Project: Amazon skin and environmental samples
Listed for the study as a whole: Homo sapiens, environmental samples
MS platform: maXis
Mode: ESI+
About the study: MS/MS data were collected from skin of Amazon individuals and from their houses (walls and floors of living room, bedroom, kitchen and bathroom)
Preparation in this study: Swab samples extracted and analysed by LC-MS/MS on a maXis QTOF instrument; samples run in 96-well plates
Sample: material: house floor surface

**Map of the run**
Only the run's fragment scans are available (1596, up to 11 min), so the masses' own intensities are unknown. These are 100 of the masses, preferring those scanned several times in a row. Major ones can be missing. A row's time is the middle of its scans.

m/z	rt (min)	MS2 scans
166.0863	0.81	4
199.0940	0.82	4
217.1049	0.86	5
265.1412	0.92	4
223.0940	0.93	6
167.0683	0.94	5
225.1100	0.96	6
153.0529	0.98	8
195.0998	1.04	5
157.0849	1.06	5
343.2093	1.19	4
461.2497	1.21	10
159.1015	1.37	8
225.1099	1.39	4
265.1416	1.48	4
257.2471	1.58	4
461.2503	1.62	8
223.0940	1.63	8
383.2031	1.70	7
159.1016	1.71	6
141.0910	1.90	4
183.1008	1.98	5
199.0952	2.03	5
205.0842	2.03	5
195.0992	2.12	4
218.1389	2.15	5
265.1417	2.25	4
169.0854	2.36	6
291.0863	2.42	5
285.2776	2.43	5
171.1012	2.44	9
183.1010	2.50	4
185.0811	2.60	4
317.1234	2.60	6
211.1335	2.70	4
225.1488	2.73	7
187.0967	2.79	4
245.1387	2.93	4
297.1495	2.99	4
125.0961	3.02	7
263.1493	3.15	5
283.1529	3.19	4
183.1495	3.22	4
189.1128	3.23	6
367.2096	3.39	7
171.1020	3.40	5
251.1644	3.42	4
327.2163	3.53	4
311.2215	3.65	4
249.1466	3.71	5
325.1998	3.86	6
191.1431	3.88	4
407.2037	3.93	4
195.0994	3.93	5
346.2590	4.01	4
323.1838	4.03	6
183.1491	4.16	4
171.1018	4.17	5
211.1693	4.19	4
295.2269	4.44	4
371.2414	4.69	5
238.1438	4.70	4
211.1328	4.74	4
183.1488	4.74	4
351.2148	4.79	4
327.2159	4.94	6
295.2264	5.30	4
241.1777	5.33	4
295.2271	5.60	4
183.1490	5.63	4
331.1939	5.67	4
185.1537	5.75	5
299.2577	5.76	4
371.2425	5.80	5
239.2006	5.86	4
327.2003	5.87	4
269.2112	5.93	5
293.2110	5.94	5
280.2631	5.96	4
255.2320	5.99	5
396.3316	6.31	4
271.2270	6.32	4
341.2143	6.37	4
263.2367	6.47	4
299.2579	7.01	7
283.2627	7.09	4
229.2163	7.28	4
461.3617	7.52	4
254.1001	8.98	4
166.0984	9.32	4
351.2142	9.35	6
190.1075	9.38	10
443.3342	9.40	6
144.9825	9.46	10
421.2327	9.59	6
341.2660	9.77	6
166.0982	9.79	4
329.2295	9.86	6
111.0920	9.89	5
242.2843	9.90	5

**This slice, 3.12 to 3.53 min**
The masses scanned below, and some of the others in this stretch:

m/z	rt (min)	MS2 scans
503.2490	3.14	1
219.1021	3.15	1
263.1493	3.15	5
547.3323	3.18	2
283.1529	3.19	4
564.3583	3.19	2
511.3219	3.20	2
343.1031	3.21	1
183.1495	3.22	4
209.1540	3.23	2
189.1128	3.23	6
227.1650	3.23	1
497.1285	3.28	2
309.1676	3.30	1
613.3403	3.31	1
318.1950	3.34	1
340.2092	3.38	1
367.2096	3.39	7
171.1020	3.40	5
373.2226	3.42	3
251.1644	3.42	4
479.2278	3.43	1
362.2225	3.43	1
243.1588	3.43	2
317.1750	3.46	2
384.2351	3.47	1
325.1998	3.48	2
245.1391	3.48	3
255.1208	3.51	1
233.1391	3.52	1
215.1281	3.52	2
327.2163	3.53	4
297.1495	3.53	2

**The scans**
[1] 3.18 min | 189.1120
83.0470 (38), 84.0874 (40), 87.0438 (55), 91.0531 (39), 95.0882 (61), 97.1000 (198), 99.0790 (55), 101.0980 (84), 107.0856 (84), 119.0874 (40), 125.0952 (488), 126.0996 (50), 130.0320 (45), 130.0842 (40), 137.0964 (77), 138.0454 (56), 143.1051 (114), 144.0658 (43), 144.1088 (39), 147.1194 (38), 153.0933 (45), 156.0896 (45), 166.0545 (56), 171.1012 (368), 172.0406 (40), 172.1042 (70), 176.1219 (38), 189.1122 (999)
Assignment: The ion is C9H17O4+.
Assigned peaks: 189.1122 C9H17O4+ precursor; 171.1012 C9H15O3+; 125.0952 C8H13O+; 107.0856 C8H11+; 87.0438 C4H7O2+

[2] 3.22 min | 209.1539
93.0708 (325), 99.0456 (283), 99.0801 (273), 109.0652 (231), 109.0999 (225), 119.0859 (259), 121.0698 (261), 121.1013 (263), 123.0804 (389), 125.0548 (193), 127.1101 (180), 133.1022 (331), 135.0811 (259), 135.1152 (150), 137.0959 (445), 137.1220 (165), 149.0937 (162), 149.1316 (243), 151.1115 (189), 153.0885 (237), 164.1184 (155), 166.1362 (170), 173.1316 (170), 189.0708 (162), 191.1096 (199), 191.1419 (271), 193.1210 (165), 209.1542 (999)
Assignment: The ion is C13H21O2+.
Assigned peaks: 209.1542 C13H21O2+ precursor; 191.1419 C13H19O+; 173.1316 C13H17+; 151.1115 C10H15O+; 149.1316 C11H17+; 137.0959 C9H13O+; 135.0811 C9H11O+; 133.1022 C10H13+; 123.0804 C8H11O+; 121.1013 C9H13+; 119.0859 C9H11+; 109.0652 C7H9O+; 99.0801 C6H11O+; 93.0708 C7H9+

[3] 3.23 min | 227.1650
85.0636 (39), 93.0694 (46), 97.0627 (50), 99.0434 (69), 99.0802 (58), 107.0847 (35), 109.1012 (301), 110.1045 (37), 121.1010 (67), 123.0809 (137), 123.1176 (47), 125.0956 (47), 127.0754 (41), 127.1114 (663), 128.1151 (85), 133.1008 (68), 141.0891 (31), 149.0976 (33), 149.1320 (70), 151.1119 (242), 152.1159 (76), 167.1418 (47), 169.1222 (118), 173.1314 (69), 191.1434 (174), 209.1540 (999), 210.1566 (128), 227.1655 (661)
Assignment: The ion is C13H23O3+.
Assigned peaks: 227.1655 C13H23O3+ precursor; 209.1540 C13H21O2+; 191.1434 C13H19O+; 173.1314 C13H17+; 169.1222 C10H17O2+; 151.1119 C10H15O+; 149.1320 C11H17+; 133.1008 C10H13+; 127.1114 C8H15O+; 127.0754 C7H11O2+; 125.0956 C8H13O+; 123.1176 C9H15+; 123.0809 C8H11O+; 121.1010 C9H13+; 109.1012 C8H13+; 99.0802 C6H11O+; 99.0434 C5H7O2+; 93.0694 C7H9+

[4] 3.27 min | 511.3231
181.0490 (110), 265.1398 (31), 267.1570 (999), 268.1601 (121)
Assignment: The ion is C26H48NaO8+.
Assigned peaks: 267.1570 C13H24NaO4+; 181.0490 C9H9O4+

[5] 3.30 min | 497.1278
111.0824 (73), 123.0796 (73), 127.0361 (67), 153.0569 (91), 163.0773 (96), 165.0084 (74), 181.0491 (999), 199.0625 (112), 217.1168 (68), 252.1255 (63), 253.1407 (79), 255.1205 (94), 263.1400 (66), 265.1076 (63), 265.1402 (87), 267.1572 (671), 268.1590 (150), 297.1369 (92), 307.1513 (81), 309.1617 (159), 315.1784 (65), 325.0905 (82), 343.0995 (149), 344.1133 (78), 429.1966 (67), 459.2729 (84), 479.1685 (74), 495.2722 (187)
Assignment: Best ion formula, uncertain: C22H25O13+. This scan alone may not settle the call.

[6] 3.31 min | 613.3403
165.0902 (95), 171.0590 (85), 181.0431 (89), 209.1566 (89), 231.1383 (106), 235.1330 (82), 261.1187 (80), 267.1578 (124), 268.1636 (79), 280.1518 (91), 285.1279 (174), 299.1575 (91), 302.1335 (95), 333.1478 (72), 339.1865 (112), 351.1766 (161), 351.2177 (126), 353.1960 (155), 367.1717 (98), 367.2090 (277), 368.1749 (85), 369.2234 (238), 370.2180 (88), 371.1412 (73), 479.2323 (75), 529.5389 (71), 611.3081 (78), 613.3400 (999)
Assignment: Best ion formula, uncertain: C26H54NaO14+. This ion alone may not settle the call.

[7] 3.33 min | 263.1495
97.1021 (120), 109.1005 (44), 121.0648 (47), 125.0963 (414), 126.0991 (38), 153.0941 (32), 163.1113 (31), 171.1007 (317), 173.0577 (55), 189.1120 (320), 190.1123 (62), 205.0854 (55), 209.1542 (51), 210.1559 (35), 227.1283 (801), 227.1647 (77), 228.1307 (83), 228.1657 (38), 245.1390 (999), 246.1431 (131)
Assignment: C12H23O6+; most likely C12H22O6 as [M+H]+. No structure assigned.
Assigned peaks: 245.1390 C12H21O5+; 227.1283 C12H19O4+; 189.1120 C9H17O4+; 171.1007 C9H15O3+; 125.0963 C8H13O+; 121.0648 C8H9O+; 109.1005 C8H13+; 97.1021 C7H13+

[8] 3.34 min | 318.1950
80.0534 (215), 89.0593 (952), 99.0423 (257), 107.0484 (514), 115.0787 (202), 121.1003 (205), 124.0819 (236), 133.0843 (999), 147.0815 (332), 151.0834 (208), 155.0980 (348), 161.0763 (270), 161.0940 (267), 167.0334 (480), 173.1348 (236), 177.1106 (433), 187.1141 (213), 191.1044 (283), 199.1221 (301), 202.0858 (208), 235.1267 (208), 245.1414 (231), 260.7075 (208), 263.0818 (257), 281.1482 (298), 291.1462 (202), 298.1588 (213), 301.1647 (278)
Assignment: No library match. Formula: undetermined. By mass alone: 89.0593 C4H9O2+.

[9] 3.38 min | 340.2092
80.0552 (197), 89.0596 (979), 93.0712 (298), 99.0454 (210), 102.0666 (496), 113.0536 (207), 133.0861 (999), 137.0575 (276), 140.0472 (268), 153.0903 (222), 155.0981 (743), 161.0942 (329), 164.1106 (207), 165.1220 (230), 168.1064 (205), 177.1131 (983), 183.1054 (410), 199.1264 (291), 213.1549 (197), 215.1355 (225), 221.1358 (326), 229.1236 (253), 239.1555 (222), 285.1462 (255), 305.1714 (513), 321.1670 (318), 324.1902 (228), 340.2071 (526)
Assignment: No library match. Formula: undetermined. Precursor loses H2O + NH3 to 305.1714. By mass alone: 89.0596 C4H9O2+.

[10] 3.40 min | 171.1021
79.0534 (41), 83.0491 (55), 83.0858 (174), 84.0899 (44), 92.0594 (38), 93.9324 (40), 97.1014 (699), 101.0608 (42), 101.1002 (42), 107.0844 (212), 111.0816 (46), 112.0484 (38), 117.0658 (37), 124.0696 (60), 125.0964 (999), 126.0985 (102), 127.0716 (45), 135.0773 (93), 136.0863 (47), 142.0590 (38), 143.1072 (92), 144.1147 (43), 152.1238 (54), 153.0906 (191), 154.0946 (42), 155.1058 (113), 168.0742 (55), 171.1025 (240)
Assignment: The ion is C9H15O3+.
Possible structures for C9H14O3 [M+H]+ (probability): 3-butyl-3-methyloxolane-2,5-dione, CCCCC1(C)CC(=O)OC1=O 0.06; 4-butyloxane-2,6-dione, CCCCC1CC(=O)OC(=O)C1 0.04; something else 0.90
Assigned peaks: 171.1025 C9H15O3+ precursor; 153.0906 C9H13O2+; 143.1072 C8H15O2+; 125.0964 C8H13O+; 97.1014 C7H13+; 83.0858 C6H11+; 83.0491 C5H7O+; 79.0534 C6H7+

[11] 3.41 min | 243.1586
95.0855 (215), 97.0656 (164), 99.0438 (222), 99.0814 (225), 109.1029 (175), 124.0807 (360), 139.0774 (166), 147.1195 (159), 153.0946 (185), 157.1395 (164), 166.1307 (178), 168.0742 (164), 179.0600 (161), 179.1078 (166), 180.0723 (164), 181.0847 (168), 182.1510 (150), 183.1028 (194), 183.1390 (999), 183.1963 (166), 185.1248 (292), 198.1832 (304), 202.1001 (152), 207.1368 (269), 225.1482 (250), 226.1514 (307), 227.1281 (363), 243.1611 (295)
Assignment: Best ion formula, uncertain: C13H23O4+.

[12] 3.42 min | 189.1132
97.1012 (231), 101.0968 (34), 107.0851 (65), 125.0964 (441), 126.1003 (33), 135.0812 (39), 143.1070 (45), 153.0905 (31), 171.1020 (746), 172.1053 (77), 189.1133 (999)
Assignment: Neutral formula C9H16O4 ([M+H]+); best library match Azelaic acid, SMILES O=C(O)CCCCCCCC(=O)O. In shorthand, FA 9:1;O2.
Assigned peaks: 189.1133 C9H17O4+ precursor; 171.1020 C9H15O3+; 153.0905 C9H13O2+; 143.1070 C8H15O2+; 135.0812 C9H11O+; 125.0964 C8H13O+; 107.0851 C8H11+; 101.0968 C6H13O+; 97.1012 C7H13+

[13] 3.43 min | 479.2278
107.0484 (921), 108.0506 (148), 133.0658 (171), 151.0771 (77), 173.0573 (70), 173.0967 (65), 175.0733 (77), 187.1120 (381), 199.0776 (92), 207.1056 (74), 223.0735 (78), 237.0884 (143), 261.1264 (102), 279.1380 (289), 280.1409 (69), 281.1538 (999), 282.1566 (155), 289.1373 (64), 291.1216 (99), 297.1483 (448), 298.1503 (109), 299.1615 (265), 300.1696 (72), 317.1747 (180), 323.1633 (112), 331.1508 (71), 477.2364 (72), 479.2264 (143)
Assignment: [M+H]+ of C25H34O9; a weak lead is OCC1OC(OC(CCc2ccc(O)cc2)CC(O)CCc2ccc(O)cc2)C(O)C(O)C1O or something close to it.
Possible structures for C25H34O9 [M+H]+ (probability): OCC1OC(OC(CCc2ccc(O)cc2)CC(O)CCc2ccc(O)cc2)C(O)C(O)C1O 0.31; OCC1OC(OC(CCc2ccc(O)cc2)C(O)CCCc2ccc(O)cc2)C(O)C(O)C1O 0.04; something else 0.65
Assigned peaks: 479.2264 C25H35O9+ precursor; 317.1747 C19H25O4+; 297.1483 C19H21O3+; 291.1216 C16H19O5+; 281.1538 C19H21O2+; 261.1264 C19H17O+; 187.1120 C13H15O+; 173.0967 C12H13O+; 133.0658 C9H9O+; 107.0484 C7H7O+

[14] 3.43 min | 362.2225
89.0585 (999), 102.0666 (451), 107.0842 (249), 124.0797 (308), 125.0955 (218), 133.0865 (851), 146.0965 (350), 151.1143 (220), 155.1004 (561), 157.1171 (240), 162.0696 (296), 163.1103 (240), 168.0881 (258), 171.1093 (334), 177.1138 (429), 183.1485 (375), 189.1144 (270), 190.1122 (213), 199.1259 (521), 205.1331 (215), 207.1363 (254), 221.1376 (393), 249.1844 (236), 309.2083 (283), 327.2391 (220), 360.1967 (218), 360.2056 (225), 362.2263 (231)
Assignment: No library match. Formula: undetermined. By mass alone: 146.0965 C10H12N+, 133.0865 C6H13O3+.

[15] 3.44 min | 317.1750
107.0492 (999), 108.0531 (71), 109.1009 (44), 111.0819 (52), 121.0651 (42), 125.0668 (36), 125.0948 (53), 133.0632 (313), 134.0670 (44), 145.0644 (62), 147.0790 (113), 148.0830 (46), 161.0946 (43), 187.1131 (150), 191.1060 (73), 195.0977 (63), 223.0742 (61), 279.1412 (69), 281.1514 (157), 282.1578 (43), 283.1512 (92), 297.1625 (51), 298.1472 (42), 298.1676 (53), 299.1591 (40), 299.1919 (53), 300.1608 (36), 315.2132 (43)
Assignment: The ion is C19H25O4+. This scan alone may not settle the call.
Assigned peaks: 191.1060 C12H15O2+; 145.0644 C10H9O+; 121.0651 C8H9O+; 109.1009 C8H13+; 107.0492 C7H7O+

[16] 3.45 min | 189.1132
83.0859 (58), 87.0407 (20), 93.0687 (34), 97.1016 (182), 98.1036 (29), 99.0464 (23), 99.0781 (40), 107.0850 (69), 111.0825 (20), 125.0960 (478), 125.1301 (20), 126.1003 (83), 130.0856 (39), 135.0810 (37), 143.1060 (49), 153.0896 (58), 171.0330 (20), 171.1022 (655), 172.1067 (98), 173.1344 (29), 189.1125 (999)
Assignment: Putatively Azelaic acid (C9H16O4, [M+H]+): O=C(O)CCCCCCCC(=O)O Shorthand FA 9:1;O2.
Assigned peaks: 189.1125 C9H17O4+ precursor; 171.1022 C9H15O3+; 143.1060 C8H15O2+; 135.0810 C9H11O+; 125.0960 C8H13O+; 107.0850 C8H11+; 97.1016 C7H13+; 83.0859 C6H11+

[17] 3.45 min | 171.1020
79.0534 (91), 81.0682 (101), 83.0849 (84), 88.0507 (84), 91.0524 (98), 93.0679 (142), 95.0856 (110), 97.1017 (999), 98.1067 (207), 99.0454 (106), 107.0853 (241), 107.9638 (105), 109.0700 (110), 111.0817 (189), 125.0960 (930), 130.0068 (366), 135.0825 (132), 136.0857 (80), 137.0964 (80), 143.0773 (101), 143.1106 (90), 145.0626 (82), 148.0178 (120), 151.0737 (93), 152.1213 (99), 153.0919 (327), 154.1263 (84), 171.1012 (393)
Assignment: The ion is C9H15O3+.
Assigned peaks: 171.1012 C9H15O3+ precursor; 153.0919 C9H13O2+; 125.0960 C8H13O+; 107.0853 C8H11+; 97.1017 C7H13+; 95.0856 C7H11+; 83.0849 C6H11+; 79.0534 C6H7+

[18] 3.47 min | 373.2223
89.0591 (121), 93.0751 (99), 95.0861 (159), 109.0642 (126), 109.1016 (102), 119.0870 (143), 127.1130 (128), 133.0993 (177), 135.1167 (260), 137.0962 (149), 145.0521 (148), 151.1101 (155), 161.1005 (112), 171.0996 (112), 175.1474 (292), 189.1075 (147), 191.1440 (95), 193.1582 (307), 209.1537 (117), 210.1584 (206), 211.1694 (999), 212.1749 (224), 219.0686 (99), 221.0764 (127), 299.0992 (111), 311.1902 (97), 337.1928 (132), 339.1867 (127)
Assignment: C19H33O7+; most likely C19H32O7 as [M+H]+. No structure assigned.
Assigned peaks: 211.1694 C13H23O2+; 209.1537 C13H21O2+; 193.1582 C13H21O+; 191.1440 C13H19O+; 175.1474 C13H19+; 137.0962 C9H13O+; 135.1167 C10H15+; 109.1016 C8H13+; 109.0642 C7H9O+; 95.0861 C7H11+; 89.0591 C4H9O2+

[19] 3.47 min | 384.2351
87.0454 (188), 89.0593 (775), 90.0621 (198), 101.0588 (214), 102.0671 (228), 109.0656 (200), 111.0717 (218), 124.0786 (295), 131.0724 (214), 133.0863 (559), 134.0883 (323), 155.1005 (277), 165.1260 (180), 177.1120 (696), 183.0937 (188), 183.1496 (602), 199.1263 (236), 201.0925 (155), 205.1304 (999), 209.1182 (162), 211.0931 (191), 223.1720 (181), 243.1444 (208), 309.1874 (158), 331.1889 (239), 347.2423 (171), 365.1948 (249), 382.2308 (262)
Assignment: Best ion formula, uncertain: C18H35NNaO6+. This ion alone may not settle the call.
Assigned peaks: 347.2423 C18H35O6+; 211.0931 C9H16NaO4+; 209.1182 C12H17O3+; 177.1120 C8H17O4+; 165.1260 C9H18NaO+; 133.0863 C6H13O3+; 131.0724 C9H9N+•; 109.0656 C7H9O+; 101.0588 C5H9O2+; 89.0593 C4H9O2+

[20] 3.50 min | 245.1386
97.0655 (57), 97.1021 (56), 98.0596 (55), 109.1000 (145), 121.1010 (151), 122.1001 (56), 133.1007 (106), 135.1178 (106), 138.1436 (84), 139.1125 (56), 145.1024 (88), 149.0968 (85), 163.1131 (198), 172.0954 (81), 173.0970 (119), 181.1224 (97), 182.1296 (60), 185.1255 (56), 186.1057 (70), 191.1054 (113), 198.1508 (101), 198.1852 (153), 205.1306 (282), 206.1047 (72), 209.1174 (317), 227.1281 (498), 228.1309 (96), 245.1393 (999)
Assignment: Best ion formula, uncertain: C12H21O5+.
Assigned peaks: 245.1393 C12H21O5+ precursor; 227.1281 C12H19O4+; 209.1174 C12H17O3+; 191.1054 C12H15O2+; 181.1224 C11H17O2+; 173.0970 C12H13O+; 149.0968 C10H13O+; 139.1125 C9H15O+; 135.1178 C10H15+; 133.1007 C10H13+; 121.1010 C9H13+; 97.1021 C7H13+; 97.0655 C6H9O+

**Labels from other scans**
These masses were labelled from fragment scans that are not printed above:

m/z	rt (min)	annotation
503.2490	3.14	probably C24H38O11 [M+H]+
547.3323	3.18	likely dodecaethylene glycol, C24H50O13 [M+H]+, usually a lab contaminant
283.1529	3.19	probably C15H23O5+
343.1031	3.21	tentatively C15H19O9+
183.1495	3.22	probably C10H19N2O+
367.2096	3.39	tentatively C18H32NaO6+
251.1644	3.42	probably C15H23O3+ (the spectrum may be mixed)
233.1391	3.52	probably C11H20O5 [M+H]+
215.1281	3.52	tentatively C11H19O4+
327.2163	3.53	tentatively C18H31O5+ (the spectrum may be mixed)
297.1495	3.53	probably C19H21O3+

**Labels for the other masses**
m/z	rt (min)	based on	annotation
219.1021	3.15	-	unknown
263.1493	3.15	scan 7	probably C12H22O6 [M+H]+
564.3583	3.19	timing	probably [M+NH4]+ of the molecule that gives 547.3323 (likely dodecaethylene glycol), usually a lab contaminant
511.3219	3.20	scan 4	C26H48NaO8+
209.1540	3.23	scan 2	C13H21O2+
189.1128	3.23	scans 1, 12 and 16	putatively Azelaic acid, C9H16O4 [M+H]+
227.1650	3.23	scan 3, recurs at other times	C13H23O3+ (perhaps background, or a peak's tail)
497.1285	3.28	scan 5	tentatively C22H25O13+
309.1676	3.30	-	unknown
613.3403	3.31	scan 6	tentatively C26H54NaO14+
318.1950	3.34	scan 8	unknown
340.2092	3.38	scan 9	unknown
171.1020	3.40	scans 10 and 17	C9H15O3+
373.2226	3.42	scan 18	probably C19H32O7 [M+H]+
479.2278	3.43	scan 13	tentatively OCC1OC(OC(CCc2ccc(O)cc2)CC(O)CCc2ccc(O)cc2)C(O)C(O)C1O or an isomer, C25H34O9 [M+H]+
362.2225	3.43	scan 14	unknown
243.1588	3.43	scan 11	tentatively C13H23O4+
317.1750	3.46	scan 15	probably C19H25O4+
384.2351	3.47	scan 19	tentatively C18H35NNaO6+
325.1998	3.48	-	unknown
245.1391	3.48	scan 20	tentatively C12H21O5+
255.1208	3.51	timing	probably [M+Na]+ of the molecule that gives 233.1391 (C11H20O5)

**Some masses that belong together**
- At 3.18 min, 2 masses probably come from one molecule, likely dodecaethylene glycol (C24H50O13), usually a lab contaminant: 547.3323 [M+H]+ and 564.3583 [M+NH4]+.
- At 3.52 min, 2 masses probably come from one molecule, C11H20O5: 233.1391 [M+H]+ and 255.1208 [M+Na]+.